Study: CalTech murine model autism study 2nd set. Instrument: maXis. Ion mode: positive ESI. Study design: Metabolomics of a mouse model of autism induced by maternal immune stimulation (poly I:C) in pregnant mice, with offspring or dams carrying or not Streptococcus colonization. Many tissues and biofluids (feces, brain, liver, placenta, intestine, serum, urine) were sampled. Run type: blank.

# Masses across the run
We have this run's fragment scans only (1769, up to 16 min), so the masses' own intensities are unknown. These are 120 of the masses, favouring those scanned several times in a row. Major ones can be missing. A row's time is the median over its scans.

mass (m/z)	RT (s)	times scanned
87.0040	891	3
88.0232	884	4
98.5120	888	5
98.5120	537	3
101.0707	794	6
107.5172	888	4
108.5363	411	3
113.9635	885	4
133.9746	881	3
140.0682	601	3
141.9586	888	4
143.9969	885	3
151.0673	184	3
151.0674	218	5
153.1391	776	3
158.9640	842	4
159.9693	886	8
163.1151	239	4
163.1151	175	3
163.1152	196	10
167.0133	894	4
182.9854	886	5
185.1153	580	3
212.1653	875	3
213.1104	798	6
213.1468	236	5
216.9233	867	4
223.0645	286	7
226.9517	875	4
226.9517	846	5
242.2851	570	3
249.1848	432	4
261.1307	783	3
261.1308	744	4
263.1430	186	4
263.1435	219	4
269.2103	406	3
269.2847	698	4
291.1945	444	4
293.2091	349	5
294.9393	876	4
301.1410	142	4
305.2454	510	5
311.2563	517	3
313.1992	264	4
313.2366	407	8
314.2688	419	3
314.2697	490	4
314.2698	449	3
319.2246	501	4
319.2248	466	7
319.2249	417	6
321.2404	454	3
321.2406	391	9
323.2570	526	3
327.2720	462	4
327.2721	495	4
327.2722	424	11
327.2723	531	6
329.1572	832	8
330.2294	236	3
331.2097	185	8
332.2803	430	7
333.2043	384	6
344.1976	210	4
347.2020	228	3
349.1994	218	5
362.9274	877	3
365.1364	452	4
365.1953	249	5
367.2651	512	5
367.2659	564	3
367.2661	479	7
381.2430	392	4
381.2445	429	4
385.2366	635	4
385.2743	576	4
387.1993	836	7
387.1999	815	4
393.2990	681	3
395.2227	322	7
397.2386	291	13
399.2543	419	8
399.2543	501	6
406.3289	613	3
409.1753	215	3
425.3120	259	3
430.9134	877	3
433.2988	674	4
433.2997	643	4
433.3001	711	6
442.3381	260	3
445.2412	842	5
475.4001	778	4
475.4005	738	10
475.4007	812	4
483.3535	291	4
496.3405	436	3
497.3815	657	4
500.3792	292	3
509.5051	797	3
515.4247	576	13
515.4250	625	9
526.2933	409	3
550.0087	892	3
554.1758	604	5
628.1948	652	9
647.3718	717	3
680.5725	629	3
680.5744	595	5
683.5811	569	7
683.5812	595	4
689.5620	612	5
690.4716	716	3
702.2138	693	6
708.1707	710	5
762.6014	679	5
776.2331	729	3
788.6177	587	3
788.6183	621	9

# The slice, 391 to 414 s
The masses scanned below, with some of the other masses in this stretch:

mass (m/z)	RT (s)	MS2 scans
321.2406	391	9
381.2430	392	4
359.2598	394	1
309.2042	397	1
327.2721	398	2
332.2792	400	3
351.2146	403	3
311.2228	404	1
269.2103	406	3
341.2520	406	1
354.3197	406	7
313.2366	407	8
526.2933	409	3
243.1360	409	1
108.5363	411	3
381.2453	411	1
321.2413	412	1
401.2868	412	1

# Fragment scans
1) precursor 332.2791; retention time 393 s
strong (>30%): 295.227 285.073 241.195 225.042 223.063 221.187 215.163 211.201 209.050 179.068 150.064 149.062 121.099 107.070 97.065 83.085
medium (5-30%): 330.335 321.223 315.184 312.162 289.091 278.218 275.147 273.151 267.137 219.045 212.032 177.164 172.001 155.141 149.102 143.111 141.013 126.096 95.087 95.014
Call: Small ions: 107.070 C4H11O3+, 95.087 C7H11+, 83.085 C6H11+.

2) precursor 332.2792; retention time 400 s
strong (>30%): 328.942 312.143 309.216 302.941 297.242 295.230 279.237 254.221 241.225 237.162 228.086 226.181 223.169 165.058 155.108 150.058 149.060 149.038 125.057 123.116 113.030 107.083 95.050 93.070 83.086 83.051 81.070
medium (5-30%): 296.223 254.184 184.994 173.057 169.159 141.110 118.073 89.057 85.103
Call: Tentative composition C18H38NO4+. This spectrum alone may not be enough to confirm it. Much of the strong signal is not assigned to this ion.

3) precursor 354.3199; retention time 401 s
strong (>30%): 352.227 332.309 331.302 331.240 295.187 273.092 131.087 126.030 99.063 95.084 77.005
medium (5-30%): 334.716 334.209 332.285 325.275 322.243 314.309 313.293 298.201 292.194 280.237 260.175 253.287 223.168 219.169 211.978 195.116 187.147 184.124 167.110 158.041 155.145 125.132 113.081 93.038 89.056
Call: Small ions: 131.087 C10H11+, 125.132 C9H17+.

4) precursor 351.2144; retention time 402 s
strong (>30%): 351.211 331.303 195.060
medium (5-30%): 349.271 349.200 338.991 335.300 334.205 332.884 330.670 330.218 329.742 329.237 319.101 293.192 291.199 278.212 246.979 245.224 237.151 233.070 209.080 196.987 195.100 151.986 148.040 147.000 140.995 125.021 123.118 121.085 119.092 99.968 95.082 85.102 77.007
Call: Small ions: 123.118 C9H15+, 85.102 C6H13+.

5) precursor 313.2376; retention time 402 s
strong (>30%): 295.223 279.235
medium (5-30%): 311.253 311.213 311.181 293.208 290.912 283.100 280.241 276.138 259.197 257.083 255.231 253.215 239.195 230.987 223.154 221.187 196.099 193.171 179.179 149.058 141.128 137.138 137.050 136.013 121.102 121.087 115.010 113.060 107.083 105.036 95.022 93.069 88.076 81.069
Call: Precursor loses C2H4O2 to 253.215. Small ions: 121.102 C9H13+, 121.087 C5H13O3+, 88.076 C4H10NO+.

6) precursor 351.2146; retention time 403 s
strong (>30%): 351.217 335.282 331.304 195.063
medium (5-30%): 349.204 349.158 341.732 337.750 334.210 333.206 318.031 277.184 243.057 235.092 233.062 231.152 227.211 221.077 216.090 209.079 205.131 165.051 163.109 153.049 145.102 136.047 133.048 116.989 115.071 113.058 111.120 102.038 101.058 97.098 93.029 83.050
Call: Precursor loses H2O to 333.206. Small ions: 145.102 C11H13+, 83.050 C5H7O+.

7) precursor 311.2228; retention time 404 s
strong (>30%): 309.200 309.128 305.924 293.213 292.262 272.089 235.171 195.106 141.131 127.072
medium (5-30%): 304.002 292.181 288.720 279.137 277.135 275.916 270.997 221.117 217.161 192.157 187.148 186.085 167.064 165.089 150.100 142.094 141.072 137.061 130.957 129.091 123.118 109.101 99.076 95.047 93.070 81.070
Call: Tentative composition C18H31O4+. Much of the strong signal is not assigned to this ion.

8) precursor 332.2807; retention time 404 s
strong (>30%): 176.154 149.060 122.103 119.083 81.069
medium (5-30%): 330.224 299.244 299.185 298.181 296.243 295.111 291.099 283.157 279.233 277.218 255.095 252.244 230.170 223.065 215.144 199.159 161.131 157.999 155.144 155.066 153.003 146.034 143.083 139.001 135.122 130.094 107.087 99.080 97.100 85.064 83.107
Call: Tentative composition C18H38NO4+. This spectrum alone may not be enough to confirm it. Much of the strong signal is not assigned to this ion.

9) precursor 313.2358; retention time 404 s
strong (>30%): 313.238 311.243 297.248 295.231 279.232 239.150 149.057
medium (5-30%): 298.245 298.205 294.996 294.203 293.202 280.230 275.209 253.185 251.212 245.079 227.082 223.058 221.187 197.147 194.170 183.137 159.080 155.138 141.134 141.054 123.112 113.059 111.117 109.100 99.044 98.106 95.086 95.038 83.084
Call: Tentative composition C18H33O4+. This scan alone may not settle the call. Much of the strong signal is not assigned to this ion.

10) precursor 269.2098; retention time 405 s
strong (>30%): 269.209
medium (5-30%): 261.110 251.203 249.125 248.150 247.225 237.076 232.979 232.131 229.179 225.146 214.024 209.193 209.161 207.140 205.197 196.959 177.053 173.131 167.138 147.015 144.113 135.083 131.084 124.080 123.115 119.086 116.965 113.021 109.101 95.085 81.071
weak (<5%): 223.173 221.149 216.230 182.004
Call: Tentative composition C16H29O3+. This scan alone may not settle the call.

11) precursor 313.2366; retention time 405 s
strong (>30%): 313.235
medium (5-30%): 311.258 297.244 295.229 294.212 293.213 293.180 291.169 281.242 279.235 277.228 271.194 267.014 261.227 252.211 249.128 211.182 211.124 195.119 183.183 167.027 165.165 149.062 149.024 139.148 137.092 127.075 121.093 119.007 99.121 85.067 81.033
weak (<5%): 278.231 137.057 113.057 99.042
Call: Small ions: 165.165 C12H21+, 139.148 C10H19+.

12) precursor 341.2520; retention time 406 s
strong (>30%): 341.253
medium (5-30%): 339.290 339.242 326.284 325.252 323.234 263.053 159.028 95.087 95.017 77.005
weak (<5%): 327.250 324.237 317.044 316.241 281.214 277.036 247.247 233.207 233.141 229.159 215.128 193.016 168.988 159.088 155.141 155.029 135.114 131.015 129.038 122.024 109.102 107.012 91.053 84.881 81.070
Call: Small ions: 109.102 C8H13+, 95.087 C7H11+, 81.070 C6H9+.

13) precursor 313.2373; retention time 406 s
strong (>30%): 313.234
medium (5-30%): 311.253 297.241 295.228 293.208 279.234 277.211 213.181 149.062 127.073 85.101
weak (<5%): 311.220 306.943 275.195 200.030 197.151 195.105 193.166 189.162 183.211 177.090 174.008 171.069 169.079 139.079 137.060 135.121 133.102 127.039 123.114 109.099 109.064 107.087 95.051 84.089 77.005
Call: Precursor loses H2O to 295.228. Small ions: 85.101 C6H13+.

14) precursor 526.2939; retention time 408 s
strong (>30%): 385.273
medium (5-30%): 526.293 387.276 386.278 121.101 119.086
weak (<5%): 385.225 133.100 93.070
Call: Fragments are those of a lysophosphatidylethanolamine. Mass fits LPE 22:6, C27H44NO7P, as [M+H]+.
Peak assignments: 93.070: C7H9+; 119.086: C9H11+; 121.101: C9H13+; 526.293: precursor

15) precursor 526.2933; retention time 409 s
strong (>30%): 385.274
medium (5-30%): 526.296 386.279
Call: Lipid: LPE 22:6 (C27H44NO7P, [M+H]+).
Peak assignments: 385.274: C25H37O3+ (C2H8NO4P lost); 526.296: precursor

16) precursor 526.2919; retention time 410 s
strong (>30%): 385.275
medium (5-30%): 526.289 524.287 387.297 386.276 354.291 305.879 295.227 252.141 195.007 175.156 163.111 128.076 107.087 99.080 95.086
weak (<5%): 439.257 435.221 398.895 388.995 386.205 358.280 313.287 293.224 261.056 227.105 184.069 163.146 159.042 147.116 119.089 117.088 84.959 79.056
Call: LPE 22:6, C27H44NO7P, [M+H]+; lysophosphatidylethanolamine by its class-specific fragments.
Peak assignments: 95.086: C7H11+; 99.080: C6H11O+; 107.087: C8H11+; 159.042: C3H12O5P+; 261.056: C17H9O3+; 293.224: C15H34O3P+; 295.227: C18H31O3+; 385.275: C25H37O3+ (C2H8NO4P lost)

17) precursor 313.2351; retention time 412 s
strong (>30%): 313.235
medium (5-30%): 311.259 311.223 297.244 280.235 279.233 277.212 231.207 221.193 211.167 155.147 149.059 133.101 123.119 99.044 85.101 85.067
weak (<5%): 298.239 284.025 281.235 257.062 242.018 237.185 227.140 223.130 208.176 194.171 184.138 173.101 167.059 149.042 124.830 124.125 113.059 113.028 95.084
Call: Tentative composition C18H33O4+. This scan alone may not settle the call.

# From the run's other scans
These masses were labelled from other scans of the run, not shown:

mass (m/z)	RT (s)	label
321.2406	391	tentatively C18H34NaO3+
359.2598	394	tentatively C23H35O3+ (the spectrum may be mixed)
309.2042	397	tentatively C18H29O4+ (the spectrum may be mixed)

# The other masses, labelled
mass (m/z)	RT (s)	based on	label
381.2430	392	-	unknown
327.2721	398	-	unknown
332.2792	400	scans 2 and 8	tentatively C18H38NO4+ (the spectrum may be mixed)
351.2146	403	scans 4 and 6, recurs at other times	unknown (perhaps background, or a peak's tail)
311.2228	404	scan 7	tentatively C18H31O4+ (the spectrum may be mixed)
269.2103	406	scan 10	tentatively C16H29O3+
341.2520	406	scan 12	unknown
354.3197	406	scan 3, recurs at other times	unknown (perhaps background, or a peak's tail)
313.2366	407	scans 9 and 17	tentatively C18H33O4+ (the spectrum may be mixed)
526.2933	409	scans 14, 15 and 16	LPE 22:6, C27H44NO7P [M+H]+
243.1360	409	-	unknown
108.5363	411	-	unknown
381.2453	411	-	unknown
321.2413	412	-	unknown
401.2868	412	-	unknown